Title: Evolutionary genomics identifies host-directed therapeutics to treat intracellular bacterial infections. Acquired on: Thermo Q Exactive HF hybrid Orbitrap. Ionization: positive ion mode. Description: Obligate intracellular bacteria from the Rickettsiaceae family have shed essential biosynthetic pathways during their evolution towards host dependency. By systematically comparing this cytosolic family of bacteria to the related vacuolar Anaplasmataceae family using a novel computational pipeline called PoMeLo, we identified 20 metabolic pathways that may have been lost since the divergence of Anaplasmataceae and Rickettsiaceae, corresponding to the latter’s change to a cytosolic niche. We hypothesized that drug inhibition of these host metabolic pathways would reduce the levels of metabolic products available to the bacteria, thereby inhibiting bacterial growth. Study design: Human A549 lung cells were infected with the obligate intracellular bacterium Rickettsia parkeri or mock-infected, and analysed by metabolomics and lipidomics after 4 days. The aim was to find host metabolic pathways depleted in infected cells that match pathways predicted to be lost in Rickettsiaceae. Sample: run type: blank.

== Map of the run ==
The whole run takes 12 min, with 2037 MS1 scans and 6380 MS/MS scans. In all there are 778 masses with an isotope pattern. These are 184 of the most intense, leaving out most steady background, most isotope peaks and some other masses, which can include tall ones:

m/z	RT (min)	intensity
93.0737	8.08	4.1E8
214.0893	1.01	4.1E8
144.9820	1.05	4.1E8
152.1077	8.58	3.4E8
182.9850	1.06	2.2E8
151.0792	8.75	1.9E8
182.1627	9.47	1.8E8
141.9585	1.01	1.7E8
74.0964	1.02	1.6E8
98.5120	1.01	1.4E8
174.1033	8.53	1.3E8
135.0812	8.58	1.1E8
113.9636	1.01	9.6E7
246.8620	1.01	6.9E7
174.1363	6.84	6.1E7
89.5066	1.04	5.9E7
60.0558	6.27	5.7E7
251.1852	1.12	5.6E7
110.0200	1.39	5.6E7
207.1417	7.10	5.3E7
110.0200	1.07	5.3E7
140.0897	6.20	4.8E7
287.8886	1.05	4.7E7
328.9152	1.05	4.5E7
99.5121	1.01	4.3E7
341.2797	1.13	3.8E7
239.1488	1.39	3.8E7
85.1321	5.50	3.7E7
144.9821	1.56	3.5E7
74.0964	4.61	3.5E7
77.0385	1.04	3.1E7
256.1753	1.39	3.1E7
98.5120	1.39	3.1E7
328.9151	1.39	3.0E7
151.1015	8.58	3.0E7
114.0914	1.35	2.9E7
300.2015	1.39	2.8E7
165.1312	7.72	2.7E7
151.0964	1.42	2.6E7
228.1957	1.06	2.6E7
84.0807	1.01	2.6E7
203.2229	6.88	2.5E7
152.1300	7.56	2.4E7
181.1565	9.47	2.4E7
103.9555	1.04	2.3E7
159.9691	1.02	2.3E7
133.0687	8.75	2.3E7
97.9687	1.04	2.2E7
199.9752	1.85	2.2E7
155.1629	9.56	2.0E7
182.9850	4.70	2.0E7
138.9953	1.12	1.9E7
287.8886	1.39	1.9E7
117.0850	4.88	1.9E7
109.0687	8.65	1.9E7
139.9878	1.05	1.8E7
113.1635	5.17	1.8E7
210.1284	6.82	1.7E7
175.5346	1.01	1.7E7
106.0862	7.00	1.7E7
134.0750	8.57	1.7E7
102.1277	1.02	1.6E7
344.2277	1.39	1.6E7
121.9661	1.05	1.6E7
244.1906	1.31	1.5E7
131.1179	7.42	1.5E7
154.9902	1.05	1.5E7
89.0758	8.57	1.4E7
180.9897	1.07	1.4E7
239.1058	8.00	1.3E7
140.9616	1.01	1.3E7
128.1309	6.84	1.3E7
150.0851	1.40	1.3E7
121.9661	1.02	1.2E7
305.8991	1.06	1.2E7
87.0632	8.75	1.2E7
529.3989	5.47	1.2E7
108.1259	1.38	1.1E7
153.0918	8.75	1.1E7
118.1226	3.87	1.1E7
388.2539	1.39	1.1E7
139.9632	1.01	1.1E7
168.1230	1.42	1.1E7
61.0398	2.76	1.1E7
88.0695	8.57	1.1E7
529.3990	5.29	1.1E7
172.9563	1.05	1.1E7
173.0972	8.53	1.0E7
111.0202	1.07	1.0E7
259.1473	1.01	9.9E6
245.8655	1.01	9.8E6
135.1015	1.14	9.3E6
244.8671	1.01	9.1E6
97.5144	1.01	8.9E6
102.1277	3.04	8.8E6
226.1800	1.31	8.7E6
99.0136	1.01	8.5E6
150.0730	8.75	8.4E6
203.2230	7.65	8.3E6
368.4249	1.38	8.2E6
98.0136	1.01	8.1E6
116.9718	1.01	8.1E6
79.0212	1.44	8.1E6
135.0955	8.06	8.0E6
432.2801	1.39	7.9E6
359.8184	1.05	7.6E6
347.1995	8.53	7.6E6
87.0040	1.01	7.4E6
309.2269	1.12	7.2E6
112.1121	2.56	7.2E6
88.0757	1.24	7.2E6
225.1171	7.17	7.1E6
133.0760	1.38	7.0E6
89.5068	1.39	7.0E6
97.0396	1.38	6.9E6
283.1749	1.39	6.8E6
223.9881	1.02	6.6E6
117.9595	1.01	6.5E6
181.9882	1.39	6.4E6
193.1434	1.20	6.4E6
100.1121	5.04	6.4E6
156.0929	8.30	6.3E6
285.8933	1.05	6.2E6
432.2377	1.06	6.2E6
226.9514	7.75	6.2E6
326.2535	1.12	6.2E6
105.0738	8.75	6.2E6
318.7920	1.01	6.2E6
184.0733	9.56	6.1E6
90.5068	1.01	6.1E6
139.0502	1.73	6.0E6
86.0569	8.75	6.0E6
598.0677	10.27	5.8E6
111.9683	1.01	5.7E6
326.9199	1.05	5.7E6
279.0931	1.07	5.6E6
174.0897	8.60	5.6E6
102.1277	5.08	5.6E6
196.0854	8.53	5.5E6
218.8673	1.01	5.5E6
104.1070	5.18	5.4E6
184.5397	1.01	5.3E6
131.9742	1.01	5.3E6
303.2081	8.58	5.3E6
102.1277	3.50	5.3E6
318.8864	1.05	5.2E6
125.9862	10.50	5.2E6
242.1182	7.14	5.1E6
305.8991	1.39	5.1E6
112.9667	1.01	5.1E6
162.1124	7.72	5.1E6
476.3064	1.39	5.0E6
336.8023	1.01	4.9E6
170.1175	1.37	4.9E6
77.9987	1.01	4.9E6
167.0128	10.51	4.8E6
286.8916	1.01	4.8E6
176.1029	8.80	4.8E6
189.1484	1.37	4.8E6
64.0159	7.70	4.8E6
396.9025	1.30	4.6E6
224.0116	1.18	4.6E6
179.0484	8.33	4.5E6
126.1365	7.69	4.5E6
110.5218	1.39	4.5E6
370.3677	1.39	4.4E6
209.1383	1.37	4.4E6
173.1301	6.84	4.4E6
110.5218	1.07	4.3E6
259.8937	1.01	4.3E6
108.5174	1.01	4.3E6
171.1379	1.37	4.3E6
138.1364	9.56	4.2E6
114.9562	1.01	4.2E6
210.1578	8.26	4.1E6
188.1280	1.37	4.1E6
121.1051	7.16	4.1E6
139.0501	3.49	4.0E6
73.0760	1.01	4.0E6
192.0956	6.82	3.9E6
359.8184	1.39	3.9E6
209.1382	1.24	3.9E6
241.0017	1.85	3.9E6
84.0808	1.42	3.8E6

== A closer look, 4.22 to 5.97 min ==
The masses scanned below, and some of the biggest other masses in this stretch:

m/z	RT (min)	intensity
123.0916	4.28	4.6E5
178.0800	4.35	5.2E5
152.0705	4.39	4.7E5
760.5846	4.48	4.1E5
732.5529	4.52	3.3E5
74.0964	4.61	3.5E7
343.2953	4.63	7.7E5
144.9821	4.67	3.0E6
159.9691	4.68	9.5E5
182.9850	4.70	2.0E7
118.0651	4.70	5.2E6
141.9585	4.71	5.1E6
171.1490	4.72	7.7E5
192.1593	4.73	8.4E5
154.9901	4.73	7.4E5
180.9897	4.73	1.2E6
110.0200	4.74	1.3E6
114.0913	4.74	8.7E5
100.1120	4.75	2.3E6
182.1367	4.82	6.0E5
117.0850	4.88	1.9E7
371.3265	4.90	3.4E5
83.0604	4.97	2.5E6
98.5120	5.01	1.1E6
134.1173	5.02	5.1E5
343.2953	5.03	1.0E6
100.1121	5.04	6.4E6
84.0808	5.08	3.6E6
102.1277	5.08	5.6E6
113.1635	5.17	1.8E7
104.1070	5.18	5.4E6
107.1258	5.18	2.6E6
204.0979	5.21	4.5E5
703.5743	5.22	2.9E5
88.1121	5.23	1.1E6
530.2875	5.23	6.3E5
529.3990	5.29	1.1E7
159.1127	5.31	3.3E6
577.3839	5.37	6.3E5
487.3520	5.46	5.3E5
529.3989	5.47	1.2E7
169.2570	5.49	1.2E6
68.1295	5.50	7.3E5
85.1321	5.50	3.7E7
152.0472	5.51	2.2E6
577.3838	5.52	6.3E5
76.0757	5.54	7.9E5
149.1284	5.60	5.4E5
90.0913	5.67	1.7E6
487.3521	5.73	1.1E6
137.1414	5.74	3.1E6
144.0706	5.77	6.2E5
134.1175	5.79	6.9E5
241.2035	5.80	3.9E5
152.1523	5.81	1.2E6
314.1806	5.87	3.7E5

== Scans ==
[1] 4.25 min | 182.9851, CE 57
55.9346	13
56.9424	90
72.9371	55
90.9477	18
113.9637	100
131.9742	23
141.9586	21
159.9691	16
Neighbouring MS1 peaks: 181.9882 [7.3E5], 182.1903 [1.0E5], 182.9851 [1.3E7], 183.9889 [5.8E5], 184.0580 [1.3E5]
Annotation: Likely inorganic or metal-containing ion.

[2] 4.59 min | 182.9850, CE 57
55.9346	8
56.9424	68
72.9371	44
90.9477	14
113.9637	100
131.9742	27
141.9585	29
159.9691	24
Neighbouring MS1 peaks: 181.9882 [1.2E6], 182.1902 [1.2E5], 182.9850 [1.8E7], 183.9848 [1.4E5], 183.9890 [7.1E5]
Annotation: Likely inorganic or metal-containing ion.

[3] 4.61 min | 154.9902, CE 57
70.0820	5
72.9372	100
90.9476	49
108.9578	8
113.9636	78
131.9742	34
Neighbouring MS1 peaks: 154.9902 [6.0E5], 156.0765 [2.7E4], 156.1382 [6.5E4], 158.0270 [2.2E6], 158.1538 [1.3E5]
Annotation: Likely inorganic or metal-containing ion.

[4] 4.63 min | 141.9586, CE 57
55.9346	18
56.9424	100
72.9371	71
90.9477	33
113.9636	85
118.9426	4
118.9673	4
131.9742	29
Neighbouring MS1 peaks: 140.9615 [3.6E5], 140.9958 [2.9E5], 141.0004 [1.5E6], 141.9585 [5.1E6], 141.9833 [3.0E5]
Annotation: Likely inorganic or metal-containing ion.

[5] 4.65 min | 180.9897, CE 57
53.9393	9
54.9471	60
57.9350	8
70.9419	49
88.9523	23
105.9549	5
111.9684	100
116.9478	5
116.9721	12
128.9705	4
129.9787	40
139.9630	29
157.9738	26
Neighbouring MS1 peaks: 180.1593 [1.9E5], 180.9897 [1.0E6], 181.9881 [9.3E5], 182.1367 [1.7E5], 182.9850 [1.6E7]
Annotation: Likely inorganic or metal-containing ion.

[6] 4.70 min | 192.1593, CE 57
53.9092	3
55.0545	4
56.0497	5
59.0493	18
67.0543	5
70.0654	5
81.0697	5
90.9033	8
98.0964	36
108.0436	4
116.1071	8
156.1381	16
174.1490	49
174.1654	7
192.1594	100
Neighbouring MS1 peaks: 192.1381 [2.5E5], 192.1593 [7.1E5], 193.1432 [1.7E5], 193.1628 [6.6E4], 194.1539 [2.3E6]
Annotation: C9H21NO3, [M+H]+: Triisopropanolamine or an isomer (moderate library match). CC(O)CN(CC(C)O)CC(C)O.
Peak assignments:
- 59.0493 C3H7O+
- 81.0697 C6H9+
- 98.0964 C6H12N+
- 116.1071 C6H14NO+
- 156.1381 C9H18NO+
- 174.1490 C9H20NO2+
- 192.1594 precursor

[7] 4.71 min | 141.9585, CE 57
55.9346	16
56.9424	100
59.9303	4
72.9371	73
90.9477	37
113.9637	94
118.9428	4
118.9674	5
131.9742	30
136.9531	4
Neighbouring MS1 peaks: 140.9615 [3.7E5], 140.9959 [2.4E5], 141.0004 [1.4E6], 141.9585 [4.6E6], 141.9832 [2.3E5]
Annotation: Likely inorganic or metal-containing ion.

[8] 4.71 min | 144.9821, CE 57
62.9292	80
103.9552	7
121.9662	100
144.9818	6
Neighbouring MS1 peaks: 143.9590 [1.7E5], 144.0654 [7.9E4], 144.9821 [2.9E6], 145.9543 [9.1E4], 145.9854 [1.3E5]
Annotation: Likely inorganic or metal-containing ion.

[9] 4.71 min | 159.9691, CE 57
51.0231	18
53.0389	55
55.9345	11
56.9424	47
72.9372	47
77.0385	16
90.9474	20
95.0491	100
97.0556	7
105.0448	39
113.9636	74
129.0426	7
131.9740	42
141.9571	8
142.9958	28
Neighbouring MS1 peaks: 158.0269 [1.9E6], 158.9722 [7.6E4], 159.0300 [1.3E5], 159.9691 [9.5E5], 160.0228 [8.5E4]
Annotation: Probably not a sample metabolite as such: iron adduct ion, FeC3H6NO3+.

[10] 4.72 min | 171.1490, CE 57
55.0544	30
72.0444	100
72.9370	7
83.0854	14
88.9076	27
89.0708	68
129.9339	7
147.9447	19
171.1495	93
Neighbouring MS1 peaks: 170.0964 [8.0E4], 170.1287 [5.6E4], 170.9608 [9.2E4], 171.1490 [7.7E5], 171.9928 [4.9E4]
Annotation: [M+H]+ of C9H18N2O, probably 3-Cyclohexyl-1,1-dimethylurea, CN(C)C(=O)NC1CCCCC1.
Possible structures for C9H18N2O [M+H]+ (probability):
- 3-Cyclohexyl-1,1-dimethylurea, CN(C)C(=O)NC1CCCCC1 (0.71)
- other (0.29)
Peak assignments:
- 55.0544 C4H7+
- 72.0444 C3H6NO+
- 83.0854 C6H11+
- 89.0708 C3H9N2O+
- 171.1495 precursor

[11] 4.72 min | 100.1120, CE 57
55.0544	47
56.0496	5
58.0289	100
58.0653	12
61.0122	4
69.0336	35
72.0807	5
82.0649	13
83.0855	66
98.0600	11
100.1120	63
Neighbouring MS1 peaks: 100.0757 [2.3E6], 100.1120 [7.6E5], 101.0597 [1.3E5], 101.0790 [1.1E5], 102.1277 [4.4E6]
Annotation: Ion formula C6H14N+; adduct and structure open. A better scan would help confirm this. The spectrum may be mixed.

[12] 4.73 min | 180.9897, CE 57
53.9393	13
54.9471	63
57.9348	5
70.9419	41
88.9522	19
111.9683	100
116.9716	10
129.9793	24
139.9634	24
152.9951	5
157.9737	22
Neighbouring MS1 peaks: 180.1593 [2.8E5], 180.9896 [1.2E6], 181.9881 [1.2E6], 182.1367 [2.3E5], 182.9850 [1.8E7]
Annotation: Likely inorganic or metal-containing ion.

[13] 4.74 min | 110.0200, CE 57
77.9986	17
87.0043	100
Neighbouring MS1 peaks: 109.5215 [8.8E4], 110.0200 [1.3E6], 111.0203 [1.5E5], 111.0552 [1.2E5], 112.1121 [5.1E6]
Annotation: Likely inorganic or metal-containing ion. A better scan would help confirm this.

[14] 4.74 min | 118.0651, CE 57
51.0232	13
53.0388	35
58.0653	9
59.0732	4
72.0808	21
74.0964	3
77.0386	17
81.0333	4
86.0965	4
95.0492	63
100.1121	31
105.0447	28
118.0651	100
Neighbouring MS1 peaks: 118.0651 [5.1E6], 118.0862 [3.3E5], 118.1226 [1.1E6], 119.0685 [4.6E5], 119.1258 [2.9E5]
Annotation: Ion formula C8H8N+; adduct and structure open.

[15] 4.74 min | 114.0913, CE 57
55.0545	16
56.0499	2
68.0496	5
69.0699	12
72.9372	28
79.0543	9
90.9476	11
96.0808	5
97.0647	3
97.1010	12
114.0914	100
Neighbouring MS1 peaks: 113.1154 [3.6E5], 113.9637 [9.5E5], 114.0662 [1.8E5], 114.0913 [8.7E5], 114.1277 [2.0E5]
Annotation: Ion formula C6H12NO+; adduct and structure open. The spectrum may be mixed.
Peak assignments:
- 55.0545 C4H7+
- 56.0499 C3H6N+
- 68.0496 C4H6N+
- 69.0699 C5H9+
- 79.0543 C6H7+
- 96.0808 C6H10N+
- 97.0647 C6H9O+
- 114.0914 precursor

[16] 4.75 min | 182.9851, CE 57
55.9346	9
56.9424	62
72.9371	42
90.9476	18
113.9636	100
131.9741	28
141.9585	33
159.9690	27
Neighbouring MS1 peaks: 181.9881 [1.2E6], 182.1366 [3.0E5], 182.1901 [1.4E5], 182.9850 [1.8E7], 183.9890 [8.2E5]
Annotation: Likely inorganic or metal-containing ion.

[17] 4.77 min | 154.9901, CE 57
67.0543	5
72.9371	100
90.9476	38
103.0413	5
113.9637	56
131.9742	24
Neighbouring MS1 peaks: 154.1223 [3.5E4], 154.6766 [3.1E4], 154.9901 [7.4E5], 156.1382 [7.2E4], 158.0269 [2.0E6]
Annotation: Likely inorganic or metal-containing ion.

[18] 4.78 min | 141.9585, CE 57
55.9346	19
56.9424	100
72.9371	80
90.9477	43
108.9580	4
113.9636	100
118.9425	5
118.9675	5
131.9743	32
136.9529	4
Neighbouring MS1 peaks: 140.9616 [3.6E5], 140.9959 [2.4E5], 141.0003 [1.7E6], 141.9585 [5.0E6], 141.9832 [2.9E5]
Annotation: Likely inorganic or metal-containing ion.

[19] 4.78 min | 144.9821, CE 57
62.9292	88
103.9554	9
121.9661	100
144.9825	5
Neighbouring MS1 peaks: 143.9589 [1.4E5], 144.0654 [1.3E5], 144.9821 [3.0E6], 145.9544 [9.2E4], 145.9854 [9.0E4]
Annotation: Likely inorganic or metal-containing ion.

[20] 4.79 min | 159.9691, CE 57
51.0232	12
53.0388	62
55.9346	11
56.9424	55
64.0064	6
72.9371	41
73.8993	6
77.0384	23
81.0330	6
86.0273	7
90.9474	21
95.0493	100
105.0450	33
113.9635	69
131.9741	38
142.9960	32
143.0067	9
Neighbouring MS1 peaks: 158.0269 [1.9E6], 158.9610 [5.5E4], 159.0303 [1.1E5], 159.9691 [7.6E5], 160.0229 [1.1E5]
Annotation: Probably not a sample metabolite as such: iron adduct ion, FeC3H6NO3+.

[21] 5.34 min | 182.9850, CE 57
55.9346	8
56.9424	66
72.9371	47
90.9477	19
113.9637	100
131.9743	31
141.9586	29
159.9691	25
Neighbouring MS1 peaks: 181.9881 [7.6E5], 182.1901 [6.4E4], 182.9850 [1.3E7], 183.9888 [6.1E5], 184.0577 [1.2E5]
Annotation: Likely inorganic or metal-containing ion.

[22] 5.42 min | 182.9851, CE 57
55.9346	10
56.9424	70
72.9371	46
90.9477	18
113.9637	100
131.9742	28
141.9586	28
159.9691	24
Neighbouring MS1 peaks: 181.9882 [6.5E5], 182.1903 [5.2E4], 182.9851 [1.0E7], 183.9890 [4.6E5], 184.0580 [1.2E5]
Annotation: Likely inorganic or metal-containing ion.

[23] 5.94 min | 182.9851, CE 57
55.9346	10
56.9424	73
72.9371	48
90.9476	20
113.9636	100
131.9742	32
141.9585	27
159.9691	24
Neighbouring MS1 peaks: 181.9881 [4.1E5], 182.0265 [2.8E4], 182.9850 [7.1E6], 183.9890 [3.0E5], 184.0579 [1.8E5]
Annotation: Likely inorganic or metal-containing ion.

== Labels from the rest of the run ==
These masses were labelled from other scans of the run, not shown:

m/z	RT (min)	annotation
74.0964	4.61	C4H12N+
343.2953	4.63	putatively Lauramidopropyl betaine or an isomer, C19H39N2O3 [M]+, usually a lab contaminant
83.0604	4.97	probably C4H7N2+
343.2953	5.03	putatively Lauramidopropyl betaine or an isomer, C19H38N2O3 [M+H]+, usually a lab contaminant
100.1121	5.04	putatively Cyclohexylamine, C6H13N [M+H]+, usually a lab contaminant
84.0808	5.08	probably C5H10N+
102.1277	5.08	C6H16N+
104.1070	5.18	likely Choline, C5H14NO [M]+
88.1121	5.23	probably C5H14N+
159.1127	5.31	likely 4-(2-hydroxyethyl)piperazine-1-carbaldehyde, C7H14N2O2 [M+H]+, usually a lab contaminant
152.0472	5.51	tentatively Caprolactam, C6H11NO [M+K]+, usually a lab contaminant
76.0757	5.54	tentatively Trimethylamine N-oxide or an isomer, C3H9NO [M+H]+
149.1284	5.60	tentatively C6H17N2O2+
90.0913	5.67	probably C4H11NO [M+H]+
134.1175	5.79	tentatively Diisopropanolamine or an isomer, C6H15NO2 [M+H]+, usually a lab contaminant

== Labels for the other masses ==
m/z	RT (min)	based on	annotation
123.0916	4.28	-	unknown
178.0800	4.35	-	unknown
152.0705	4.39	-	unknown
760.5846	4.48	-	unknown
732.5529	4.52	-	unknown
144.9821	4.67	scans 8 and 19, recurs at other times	probably an inorganic or metal-containing ion (perhaps background, or a peak's tail)
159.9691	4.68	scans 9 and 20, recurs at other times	probably an iron adduct ion (perhaps background, or a peak's tail)
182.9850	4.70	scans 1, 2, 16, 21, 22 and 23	probably an inorganic or metal-containing ion
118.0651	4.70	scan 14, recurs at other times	probably C8H8N+ (perhaps background, or a peak's tail)
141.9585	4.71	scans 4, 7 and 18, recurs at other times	probably an inorganic or metal-containing ion (perhaps background, or a peak's tail)
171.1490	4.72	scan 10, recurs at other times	likely 3-Cyclohexyl-1,1-dimethylurea, C9H18N2O [M+H]+ (perhaps background, or a peak's tail)
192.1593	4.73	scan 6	tentatively Triisopropanolamine or an isomer, C9H21NO3 [M+H]+, usually a lab contaminant
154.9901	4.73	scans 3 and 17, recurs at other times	probably an inorganic or metal-containing ion (perhaps background, or a peak's tail)
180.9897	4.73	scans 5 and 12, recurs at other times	probably an inorganic or metal-containing ion (perhaps background, or a peak's tail)
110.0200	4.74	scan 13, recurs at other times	probably an inorganic or metal-containing ion (perhaps background, or a peak's tail)
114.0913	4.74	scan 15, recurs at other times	C6H12NO+ (the spectrum may be mixed) (perhaps background, or a peak's tail)
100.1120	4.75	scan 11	probably C6H14N+ (the spectrum may be mixed)
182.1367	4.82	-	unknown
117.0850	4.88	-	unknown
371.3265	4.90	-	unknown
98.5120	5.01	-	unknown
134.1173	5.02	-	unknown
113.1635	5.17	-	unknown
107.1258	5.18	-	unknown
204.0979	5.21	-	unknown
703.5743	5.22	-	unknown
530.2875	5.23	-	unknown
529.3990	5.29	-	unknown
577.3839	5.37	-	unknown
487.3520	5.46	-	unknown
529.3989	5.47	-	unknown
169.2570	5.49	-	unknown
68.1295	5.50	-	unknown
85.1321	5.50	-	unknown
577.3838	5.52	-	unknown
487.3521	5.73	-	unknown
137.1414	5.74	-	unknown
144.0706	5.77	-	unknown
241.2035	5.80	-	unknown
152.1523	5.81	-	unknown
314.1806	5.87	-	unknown